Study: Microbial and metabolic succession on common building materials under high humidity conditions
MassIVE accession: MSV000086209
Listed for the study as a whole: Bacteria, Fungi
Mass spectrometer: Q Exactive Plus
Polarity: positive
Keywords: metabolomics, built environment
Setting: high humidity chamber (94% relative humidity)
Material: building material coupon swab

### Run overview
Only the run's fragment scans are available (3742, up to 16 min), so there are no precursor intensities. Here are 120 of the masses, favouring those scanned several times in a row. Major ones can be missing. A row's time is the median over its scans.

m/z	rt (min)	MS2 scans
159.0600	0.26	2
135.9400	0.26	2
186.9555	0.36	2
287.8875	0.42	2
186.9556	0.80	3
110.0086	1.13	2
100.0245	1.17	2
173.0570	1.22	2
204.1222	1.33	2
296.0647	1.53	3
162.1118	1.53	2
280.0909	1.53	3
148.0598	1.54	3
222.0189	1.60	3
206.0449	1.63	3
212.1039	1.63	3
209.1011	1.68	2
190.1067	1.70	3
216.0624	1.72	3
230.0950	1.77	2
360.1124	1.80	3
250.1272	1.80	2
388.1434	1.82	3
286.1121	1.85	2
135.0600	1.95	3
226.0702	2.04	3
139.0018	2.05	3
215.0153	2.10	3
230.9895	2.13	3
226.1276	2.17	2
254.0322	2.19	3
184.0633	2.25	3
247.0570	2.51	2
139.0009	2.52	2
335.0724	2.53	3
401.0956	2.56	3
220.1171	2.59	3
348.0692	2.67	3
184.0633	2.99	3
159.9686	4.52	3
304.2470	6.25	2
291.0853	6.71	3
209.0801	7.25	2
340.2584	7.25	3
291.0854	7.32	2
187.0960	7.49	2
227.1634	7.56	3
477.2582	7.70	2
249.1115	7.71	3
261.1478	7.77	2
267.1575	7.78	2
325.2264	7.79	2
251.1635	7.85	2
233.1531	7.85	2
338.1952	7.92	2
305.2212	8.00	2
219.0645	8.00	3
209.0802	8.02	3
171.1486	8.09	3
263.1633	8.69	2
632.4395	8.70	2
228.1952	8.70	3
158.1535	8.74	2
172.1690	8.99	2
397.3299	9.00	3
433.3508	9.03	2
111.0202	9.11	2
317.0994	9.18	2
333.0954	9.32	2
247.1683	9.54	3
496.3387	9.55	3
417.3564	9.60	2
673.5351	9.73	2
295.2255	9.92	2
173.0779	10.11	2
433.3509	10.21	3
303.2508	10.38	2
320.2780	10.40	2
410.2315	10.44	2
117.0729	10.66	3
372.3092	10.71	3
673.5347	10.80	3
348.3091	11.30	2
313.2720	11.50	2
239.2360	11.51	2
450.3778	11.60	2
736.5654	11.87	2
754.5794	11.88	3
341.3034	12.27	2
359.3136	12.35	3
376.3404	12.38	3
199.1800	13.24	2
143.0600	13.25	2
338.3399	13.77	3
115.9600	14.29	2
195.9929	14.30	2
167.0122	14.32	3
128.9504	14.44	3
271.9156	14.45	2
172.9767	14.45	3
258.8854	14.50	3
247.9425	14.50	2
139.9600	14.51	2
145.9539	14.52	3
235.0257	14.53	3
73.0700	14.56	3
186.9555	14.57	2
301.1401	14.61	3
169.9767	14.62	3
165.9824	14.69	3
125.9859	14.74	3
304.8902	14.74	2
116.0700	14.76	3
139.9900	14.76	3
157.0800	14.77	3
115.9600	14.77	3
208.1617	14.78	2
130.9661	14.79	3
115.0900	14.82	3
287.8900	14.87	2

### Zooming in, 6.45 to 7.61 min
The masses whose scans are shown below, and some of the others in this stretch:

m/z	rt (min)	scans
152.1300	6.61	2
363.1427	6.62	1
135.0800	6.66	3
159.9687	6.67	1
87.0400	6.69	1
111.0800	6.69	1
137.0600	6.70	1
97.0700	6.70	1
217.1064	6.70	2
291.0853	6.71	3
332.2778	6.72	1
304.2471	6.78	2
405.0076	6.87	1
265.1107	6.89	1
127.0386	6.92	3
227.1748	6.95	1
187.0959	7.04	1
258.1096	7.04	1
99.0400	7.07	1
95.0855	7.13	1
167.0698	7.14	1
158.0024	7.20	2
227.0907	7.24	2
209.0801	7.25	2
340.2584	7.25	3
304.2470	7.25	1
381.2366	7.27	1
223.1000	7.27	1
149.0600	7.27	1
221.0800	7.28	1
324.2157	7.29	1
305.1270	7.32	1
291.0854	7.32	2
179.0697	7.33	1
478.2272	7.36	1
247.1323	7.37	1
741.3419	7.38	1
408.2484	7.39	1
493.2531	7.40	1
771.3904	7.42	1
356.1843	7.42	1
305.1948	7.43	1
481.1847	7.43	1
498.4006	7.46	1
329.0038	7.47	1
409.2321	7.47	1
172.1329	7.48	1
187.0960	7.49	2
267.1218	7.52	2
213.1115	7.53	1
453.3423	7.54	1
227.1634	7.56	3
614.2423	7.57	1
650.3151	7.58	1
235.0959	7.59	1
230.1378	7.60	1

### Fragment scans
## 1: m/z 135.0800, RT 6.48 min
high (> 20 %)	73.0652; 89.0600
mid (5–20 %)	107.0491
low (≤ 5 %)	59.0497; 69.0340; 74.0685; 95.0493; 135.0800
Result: The ion is C9H11O+.

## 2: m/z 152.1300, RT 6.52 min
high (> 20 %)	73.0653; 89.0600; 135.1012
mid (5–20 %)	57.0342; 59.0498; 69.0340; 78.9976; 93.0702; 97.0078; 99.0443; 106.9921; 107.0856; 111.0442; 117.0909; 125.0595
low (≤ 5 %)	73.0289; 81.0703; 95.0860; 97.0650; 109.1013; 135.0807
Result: By mass alone: 107.0856 C8H11+, 93.0702 C7H9+. No confident formula. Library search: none.

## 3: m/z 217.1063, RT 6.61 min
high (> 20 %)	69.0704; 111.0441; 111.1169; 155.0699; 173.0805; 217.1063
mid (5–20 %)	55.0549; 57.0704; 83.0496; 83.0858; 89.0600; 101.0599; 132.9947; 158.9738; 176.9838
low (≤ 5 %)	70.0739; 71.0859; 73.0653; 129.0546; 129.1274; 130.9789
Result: Ion C10H17O5+, likely [M+H]+ of C10H16O5; structure open. (p = 0.88).
Assigned peaks: m/z 55.0549 C4H7+ (C6H10O5 lost) | m/z 57.0704 C4H9+ (C6H8O5 lost) | m/z 69.0704 C5H9+ (C5H8O5 lost) | m/z 83.0496 C5H7O+ (C5H10O4 lost) | m/z 83.0858 C6H11+ (C4H6O5 lost) | m/z 89.0600 C4H9O2+ (C6H8O3 lost) | m/z 101.0599 C5H9O2+ (C5H8O3 lost) | m/z 111.0441 C6H7O2+ (C4H10O3 lost) | m/z 111.1169 C8H15+ (C2H2O5 lost) | m/z 155.0699 C8H11O3+ (C2H6O2 lost) | m/z 173.0805 C8H13O4+ (C2H4O lost) | m/z 217.1063 precursor

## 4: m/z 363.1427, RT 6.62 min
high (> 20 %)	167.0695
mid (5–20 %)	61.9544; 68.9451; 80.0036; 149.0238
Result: Tentative composition C19H23O7+. (p = 0.88).
Assigned peaks: m/z 149.0238 C8H5O3+ | m/z 167.0695 C9H11O3+ (C10H12O4 lost)

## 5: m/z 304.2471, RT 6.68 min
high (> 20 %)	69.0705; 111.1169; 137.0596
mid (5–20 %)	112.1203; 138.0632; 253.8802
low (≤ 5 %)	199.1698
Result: The ion is C16H34NO4+. (p = 1.00).
Assigned peaks: m/z 69.0705 C5H9+ | m/z 111.1169 C8H15+ (C8H19NO4 lost) | m/z 137.0596 C8H9O2+

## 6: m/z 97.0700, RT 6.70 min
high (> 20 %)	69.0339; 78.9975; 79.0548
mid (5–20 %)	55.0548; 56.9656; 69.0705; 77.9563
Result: No confident formula. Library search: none.

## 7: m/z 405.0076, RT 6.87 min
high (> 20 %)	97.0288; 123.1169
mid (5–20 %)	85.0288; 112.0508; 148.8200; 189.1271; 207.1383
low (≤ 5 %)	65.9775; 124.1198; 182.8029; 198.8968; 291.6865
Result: [M+H]+ of C9H14N2O12P2; best candidate, uncertain: Uridine 5'-diphosphate, O=c1ccn(C2OC(COP(=O)(O)OP(=O)(O)O)C(O)C2O)c(=O)[nH]1. (p = 0.56). Class: Pyrimidine nucleotides. A better scan would help confirm this.
Assigned peaks: m/z 85.0288 C4H5O2+ | m/z 97.0288 C5H5O2+ | m/z 123.1169 C9H15+
Candidates for C9H14N2O12P2 [M+H]+, with the chance of each: Uridine 5'-diphosphate, O=c1ccn(C2OC(COP(=O)(O)OP(=O)(O)O)C(O)C2O)c(=O)[nH]1 0.56 | O=c1ccn(C2OC(COP(=O)(O)O)C(OP(=O)(O)O)C2O)c(=O)[nH]1 0.07 | O=c1cc(P(=O)(O)O)n(C2OC(COP(=O)(O)O)C(O)C2O)c(=O)[nH]1 0.03 | none of these 0.34

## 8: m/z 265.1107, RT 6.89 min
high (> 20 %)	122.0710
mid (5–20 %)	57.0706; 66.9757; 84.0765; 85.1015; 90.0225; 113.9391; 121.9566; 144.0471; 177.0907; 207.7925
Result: Tentative composition C12H17N4OS+. (p = 0.85).
Assigned peaks: m/z 57.0706 C4H9+ | m/z 85.1015 C6H13+ (C6H4N4OS lost) | m/z 122.0710 C6H8N3+ (C6H9NOS lost) | m/z 144.0471 C6H10NOS+ (C6H7N3 lost)

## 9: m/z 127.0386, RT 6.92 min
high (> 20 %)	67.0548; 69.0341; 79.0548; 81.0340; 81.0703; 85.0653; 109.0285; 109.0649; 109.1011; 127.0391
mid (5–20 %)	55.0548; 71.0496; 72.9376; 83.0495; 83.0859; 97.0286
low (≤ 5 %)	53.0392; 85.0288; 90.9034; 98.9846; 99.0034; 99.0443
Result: The ion is C6H7O3+.

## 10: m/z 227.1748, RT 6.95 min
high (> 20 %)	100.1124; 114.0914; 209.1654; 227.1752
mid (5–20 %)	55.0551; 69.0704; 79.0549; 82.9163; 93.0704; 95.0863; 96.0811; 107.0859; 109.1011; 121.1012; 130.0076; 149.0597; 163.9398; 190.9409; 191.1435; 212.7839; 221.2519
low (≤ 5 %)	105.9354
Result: The ion is C12H23N2O2+. (p = 0.93).
Assigned peaks: m/z 55.0551 C4H7+ (C8H16N2O2 lost) | m/z 69.0704 C5H9+ (C7H14N2O2 lost) | m/z 79.0549 C6H7+ (C6H16N2O2 lost) | m/z 93.0704 C7H9+ (C5H14N2O2 lost) | m/z 95.0863 C7H11+ (C5H12N2O2 lost) | m/z 96.0811 C6H10N+ (C6H13NO2 lost) | m/z 100.1124 C6H14N+ (C6H9NO2 lost) | m/z 107.0859 C8H11+ (C4H12N2O2 lost) | m/z 109.1011 C8H13+ (C4H10N2O2 lost) | m/z 114.0914 C6H12NO+ (C6H11NO lost) | m/z 121.1012 C9H13+ (C3H10N2O2 lost) | m/z 209.1654 C12H21N2O+ (H2O lost) | m/z 227.1752 precursor

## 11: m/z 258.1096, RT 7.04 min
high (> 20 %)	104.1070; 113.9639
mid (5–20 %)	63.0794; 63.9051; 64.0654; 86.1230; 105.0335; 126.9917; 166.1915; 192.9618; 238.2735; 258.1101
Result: Tentative composition C8H21NO6P+. (p = 0.74). Class: Glycerophospholipids.
Assigned peaks: m/z 104.1070 C5H14NO+ (C3H7O5P lost) | m/z 105.0335 C7H5O+ | m/z 258.1101 precursor

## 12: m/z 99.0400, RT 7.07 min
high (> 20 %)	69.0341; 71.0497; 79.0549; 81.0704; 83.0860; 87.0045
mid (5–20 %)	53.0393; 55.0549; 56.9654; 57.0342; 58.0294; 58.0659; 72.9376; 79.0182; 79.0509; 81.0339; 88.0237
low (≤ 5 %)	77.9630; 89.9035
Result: No confident formula. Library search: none.

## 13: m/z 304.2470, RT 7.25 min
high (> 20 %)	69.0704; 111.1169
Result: The ion is C16H34NO4+. (p = 1.00).
Assigned peaks: m/z 69.0704 C5H9+ | m/z 111.1169 C8H15+ (C8H19NO4 lost)

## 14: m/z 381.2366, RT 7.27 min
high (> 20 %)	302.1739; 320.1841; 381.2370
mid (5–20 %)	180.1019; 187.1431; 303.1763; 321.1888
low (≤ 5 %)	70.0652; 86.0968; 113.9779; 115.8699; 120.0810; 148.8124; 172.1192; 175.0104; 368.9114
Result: Candidate ion formulas, none certain: C20H33N2O5+ 0.61. Top candidate: [M+H]+ of C20H32N2O5. Under C20H33N2O5+: fragments: 320.1841 C18H26NO4+, 302.1739 C18H24NO3+, 187.1431 C9H19N2O2+, 180.1019 C10H14NO2+, 120.0810 C8H10N+, 86.0968 C5H12N+, 70.0652 C4H8N+. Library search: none.

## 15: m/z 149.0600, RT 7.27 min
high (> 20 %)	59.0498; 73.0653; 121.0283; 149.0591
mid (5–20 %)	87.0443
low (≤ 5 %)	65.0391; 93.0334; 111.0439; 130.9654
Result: Ion C9H9O2+, likely [M+H]+ of C9H8O2; structure open.

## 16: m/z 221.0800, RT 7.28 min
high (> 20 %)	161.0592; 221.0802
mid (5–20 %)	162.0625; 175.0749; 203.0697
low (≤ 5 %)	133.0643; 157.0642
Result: The ion is C12H13O4+. (p = 1.00).
Assigned peaks: m/z 161.0592 C10H9O2+ (C2H4O2 lost) | m/z 175.0749 C11H11O2+ (CH2O2 lost) | m/z 203.0697 C12H11O3+ (H2O lost) | m/z 221.0802 precursor

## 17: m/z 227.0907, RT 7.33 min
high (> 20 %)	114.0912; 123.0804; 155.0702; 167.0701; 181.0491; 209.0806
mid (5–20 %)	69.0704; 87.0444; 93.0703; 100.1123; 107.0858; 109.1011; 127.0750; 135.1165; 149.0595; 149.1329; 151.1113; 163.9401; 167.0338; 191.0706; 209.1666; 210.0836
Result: Ion C11H15O5+, likely [M+H]+ of C11H14O5; structure open. (p = 0.97).
Assigned peaks: m/z 69.0704 C5H9+ (C6H6O5 lost) | m/z 87.0444 C4H7O2+ (C7H8O3 lost) | m/z 93.0703 C7H9+ (C4H6O5 lost) | m/z 107.0858 C8H11+ (C3H4O5 lost) | m/z 109.1011 C8H13+ (C3H2O5 lost) | m/z 123.0804 C8H11O+ (C3H4O4 lost) | m/z 127.0750 C7H11O2+ (C4H4O3 lost) | m/z 149.0595 C9H9O2+ (C2H6O3 lost) | m/z 155.0702 C8H11O3+ (C3H4O2 lost) | m/z 167.0338 C8H7O4+ (C3H8O lost) | m/z 167.0701 C9H11O3+ (C2H4O2 lost) | m/z 181.0491 C9H9O4+ (C2H6O lost) | m/z 191.0706 C11H11O3+ (2 H2O lost) | m/z 209.0806 C11H13O4+ (H2O lost)

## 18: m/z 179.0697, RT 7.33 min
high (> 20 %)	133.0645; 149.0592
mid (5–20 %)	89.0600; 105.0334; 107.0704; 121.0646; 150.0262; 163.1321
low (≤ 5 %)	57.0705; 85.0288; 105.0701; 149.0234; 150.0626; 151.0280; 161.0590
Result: Ion C10H11O3+, likely [M+H]+ of C10H10O3; structure open. (p = 0.87).
Assigned peaks: m/z 105.0334 C7H5O+ (C3H6O2 lost) | m/z 105.0701 C8H9+ (C2H2O3 lost) | m/z 121.0646 C8H9O+ (C2H2O2 lost) | m/z 133.0645 C9H9O+ (CH2O2 lost) | m/z 149.0592 C9H9O2+ (CH2O lost) | m/z 161.0590 C10H9O2+ (H2O lost)

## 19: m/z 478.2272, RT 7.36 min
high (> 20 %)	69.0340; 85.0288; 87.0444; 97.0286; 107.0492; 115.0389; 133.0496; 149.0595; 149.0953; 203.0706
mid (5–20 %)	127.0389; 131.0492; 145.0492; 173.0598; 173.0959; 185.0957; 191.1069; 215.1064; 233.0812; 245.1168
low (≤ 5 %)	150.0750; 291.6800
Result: Level 2: C21H32O11 | [M+NH4]+ | C(C)(CCc1ccc(O)cc1)OC1OC(COC2OCC(O)(CO)C2O)C(O)C(O)C1O No standard was run, so an isomer is possible.
Assigned peaks: m/z 69.0340 C4H5O+ | m/z 85.0288 C4H5O2+ | m/z 87.0444 C4H7O2+ | m/z 97.0286 C5H5O2+ | m/z 107.0492 C7H7O+ | m/z 115.0389 C5H7O3+ | m/z 127.0389 C6H7O3+ | m/z 131.0492 C9H7O+ | m/z 133.0496 C5H9O4+ | m/z 145.0492 C6H9O4+ | m/z 149.0595 C9H9O2+ | m/z 149.0953 C10H13O+ | m/z 150.0750 C5H12NO4+ | m/z 173.0598 C11H9O2+ | m/z 173.0959 C12H13O+ | m/z 185.0957 C13H13O+ | m/z 191.1069 C12H15O2+ | m/z 203.0706 C12H11O3+ | m/z 215.1064 C14H15O2+ | m/z 233.0812 C13H13O4+ | m/z 245.1168 C15H17O3+

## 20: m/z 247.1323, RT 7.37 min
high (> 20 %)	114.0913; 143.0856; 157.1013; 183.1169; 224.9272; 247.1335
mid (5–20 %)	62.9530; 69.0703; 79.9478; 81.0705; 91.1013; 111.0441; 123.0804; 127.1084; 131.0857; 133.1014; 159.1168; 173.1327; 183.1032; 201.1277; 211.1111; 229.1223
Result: The ion is C15H19O3+. (p = 0.98).
Assigned peaks: m/z 69.0703 C5H9+ (C10H10O3 lost) | m/z 81.0705 C6H9+ (C9H10O3 lost) | m/z 111.0441 C6H7O2+ (C9H12O lost) | m/z 123.0804 C8H11O+ (C7H8O2 lost) | m/z 131.0857 C10H11+ (C5H8O3 lost) | m/z 133.1014 C10H13+ (C5H6O3 lost) | m/z 143.0856 C11H11+ (C4H8O3 lost) | m/z 157.1013 C12H13+ (C3H6O3 lost) | m/z 159.1168 C12H15+ (C3H4O3 lost) | m/z 173.1327 C13H17+ (C2H2O3 lost) | m/z 183.1169 C14H15+ (CH2O2 + H2O lost) | m/z 201.1277 C14H17O+ (CH2O2 lost) | m/z 211.1111 C15H15O+ (2 H2O lost) | m/z 229.1223 C15H17O2+ (H2O lost) | m/z 247.1335 precursor

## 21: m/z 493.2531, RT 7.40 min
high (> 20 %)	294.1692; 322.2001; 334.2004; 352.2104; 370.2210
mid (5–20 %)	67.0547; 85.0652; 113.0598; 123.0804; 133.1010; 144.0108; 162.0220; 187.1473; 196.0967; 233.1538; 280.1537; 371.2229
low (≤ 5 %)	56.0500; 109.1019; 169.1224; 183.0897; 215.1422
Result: By mass alone: 133.1010 C10H13+, 123.0804 C8H11O+, 113.0598 C6H9O2+, 85.0652 C5H9O+, 67.0547 C5H7+. Candidate ion formulas, none certain: C25H37N2O8+ 0.35. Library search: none.

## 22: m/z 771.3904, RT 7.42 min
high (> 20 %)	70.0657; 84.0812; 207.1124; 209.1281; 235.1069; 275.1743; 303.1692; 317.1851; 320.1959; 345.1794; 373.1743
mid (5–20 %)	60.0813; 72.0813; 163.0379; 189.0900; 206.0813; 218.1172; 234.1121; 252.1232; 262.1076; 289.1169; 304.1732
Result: By mass alone: 84.0812 C5H10N+, 72.0813 C4H10N+, 70.0657 C4H8N+, 60.0813 C3H10N+. Possible markers: 84.0812 (lysine or pipecolate immonium), 70.0657 (proline immonium). No confident formula. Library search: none.

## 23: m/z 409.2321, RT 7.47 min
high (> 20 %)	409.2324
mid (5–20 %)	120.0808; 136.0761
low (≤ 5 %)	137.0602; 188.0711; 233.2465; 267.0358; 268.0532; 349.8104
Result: By mass alone: 137.0602 C8H9O2+, 136.0761 C8H10NO+, 120.0808 C8H10N+. Possible markers: 136.0761 (tyrosine immonium), 120.0808 (phenylalanine immonium). Candidate ion formulas, none certain: C21H33N2O6+ 0.16. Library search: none.

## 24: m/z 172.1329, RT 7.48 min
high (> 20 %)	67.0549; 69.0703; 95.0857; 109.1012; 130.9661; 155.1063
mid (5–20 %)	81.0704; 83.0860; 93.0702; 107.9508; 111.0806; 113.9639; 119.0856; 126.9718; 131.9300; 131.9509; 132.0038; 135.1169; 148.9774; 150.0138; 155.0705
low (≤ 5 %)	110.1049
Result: Ion C9H18NO2+, likely [M+NH4]+ of C9H14O2; structure open. (p = 0.90).
Assigned peaks: m/z 67.0549 C5H7+ (C4H11NO2 lost) | m/z 69.0703 C5H9+ (C4H9NO2 lost) | m/z 81.0704 C6H9+ (C3H9NO2 lost) | m/z 83.0860 C6H11+ (C3H7NO2 lost) | m/z 93.0702 C7H9+ | m/z 95.0857 C7H11+ (C2H7NO2 lost) | m/z 109.1012 C8H13+ (CH5NO2 lost) | m/z 111.0806 C7H11O+ (C2H7NO lost) | m/z 119.0856 C9H11+ (2 H2O + NH3 lost) | m/z 155.1063 C9H15O2+ (NH3 lost)

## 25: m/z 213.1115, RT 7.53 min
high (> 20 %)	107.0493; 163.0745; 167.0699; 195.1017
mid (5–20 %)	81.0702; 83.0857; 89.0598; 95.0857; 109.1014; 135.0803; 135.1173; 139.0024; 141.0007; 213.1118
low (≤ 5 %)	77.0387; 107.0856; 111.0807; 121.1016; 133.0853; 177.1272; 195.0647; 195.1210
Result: Ion C11H17O4+, likely [M+H]+ of C11H16O4; structure open. (p = 0.98).
Assigned peaks: m/z 77.0387 C6H5+ (C5H12O4 lost) | m/z 81.0702 C6H9+ (C5H8O4 lost) | m/z 83.0857 C6H11+ (C5H6O4 lost) | m/z 89.0598 C4H9O2+ (C7H8O2 lost) | m/z 95.0857 C7H11+ (C4H6O4 lost) | m/z 107.0493 C7H7O+ (C4H10O3 lost) | m/z 107.0856 C8H11+ (C3H6O4 lost) | m/z 109.1014 C8H13+ (C3H4O4 lost) | m/z 111.0807 C7H11O+ (C4H6O3 lost) | m/z 121.1016 C9H13+ (C2H4O4 lost) | m/z 133.0853 C6H13O3+ (C5H4O lost) | m/z 135.0803 C9H11O+ (C2H6O3 lost) | m/z 135.1173 C10H15+ (CH2O4 lost) | m/z 163.0745 C10H11O2+ | m/z 167.0699 C9H11O3+ (C2H6O lost) | m/z 195.1017 C11H15O3+ (H2O lost) | m/z 213.1118 precursor
Candidates for C11H16O4 [M+H]+, with the chance of each: 4-(3-hydroxypropyl)-2,6-dimethoxyphenol, COc1cc(CCCO)cc(OC)c1O 0.38 | none of these 0.62

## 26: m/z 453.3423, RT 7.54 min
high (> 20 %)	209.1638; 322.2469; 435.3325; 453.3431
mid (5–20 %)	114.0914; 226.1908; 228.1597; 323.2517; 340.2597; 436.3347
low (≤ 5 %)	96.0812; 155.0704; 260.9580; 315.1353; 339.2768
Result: The ion is C24H45N4O4+. (p = 0.98). Class: Lactams.
Assigned peaks: m/z 114.0914 C6H12NO+ | m/z 209.1638 C12H21N2O+ | m/z 226.1908 C12H24N3O+ | m/z 228.1597 C12H22NO3+ | m/z 322.2469 C18H32N3O2+ (C6H13NO2 lost) | m/z 340.2597 C18H34N3O3+ (C6H11NO lost) | m/z 435.3325 C24H43N4O3+ (H2O lost) | m/z 453.3431 precursor

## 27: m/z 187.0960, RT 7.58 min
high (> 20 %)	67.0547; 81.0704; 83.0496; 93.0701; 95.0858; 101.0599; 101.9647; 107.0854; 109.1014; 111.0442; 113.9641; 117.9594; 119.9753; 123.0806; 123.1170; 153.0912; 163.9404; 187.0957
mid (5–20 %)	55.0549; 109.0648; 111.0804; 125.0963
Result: The ion is C9H15O4+. (p = 0.99).
Assigned peaks: m/z 55.0549 C4H7+ (C5H8O4 lost) | m/z 67.0547 C5H7+ (C4H8O4 lost) | m/z 81.0704 C6H9+ (C3H6O4 lost) | m/z 83.0496 C5H7O+ (C4H8O3 lost) | m/z 93.0701 C7H9+ (C2H6O4 lost) | m/z 95.0858 C7H11+ (C2H4O4 lost) | m/z 101.0599 C5H9O2+ (C4H6O2 lost) | m/z 107.0854 C8H11+ (CH4O4 lost) | m/z 109.0648 C7H9O+ (C2H6O3 lost) | m/z 109.1014 C8H13+ (CH2O4 lost) | m/z 111.0442 C6H7O2+ (C3H8O2 lost) | m/z 111.0804 C7H11O+ (C2H4O3 lost) | m/z 123.0806 C8H11O+ (CH2O2 + H2O lost) | m/z 125.0963 C8H13O+ (CH2O3 lost) | m/z 187.0957 precursor

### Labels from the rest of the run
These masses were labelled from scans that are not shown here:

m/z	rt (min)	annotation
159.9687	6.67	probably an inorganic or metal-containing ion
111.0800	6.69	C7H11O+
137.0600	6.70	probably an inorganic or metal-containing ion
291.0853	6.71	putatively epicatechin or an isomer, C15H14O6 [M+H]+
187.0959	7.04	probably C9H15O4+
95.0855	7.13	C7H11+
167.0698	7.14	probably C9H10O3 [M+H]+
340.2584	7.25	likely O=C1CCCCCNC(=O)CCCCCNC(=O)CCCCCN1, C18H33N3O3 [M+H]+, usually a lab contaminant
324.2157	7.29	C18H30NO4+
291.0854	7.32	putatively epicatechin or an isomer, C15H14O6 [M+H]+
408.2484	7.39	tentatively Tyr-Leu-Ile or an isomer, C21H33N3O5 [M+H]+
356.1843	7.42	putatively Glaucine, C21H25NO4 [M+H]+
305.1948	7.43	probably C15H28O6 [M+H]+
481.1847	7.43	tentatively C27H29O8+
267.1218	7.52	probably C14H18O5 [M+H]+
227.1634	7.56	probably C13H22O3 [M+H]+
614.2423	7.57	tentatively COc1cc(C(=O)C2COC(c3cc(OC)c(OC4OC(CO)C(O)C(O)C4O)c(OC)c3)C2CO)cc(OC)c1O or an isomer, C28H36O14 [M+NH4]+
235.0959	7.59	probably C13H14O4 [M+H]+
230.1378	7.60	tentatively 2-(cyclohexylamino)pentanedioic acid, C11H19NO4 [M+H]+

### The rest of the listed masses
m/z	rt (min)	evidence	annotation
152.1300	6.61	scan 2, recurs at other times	unknown (perhaps background, or a peak's tail)
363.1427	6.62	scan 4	tentatively C19H23O7+
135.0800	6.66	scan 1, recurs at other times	probably C9H11O+ (perhaps background, or a peak's tail)
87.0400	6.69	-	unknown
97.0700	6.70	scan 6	unknown
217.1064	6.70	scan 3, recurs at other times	probably C10H16O5 [M+H]+ (perhaps background, or a peak's tail)
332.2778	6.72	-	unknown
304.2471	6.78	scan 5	C16H34NO4+
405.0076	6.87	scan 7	tentatively Uridine 5'-diphosphate, C9H14N2O12P2 [M+H]+
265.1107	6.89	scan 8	tentatively C12H17N4OS+
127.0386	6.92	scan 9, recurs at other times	probably C6H7O3+ (perhaps background, or a peak's tail)
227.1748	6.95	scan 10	C12H23N2O2+
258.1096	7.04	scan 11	tentatively C8H21NO6P+
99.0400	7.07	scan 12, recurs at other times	unknown (perhaps background, or a peak's tail)
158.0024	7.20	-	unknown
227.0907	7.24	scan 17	probably C11H14O5 [M+H]+
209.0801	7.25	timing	probably [M+H-H2O]+ of the molecule that gives 227.0907 (C11H14O5)
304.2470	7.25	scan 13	C16H34NO4+
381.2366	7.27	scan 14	unknown
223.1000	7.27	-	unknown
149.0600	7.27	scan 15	probably C9H8O2 [M+H]+
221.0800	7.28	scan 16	C12H13O4+
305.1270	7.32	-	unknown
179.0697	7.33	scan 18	probably C10H10O3 [M+H]+
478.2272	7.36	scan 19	putatively CC(CCc1ccc(O)cc1)OC1OC(COC2OCC(O)(CO)C2O)C(O)C(O)C1O or an isomer, C21H32O11 [M+NH4]+
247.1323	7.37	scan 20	C15H19O3+
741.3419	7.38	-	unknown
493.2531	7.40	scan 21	unknown
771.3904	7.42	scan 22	unknown
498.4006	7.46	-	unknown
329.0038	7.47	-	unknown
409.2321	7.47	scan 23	unknown
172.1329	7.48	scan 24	probably C9H14O2 [M+NH4]+
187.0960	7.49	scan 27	C9H15O4+
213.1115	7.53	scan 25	probably C11H16O4 [M+H]+
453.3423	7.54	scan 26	C24H45N4O4+
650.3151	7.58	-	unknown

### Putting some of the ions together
- At 7.24 min, 2 masses probably come from one molecule, C11H14O5: 227.0907 [M+H]+ and 209.0801 [M+H-H2O]+.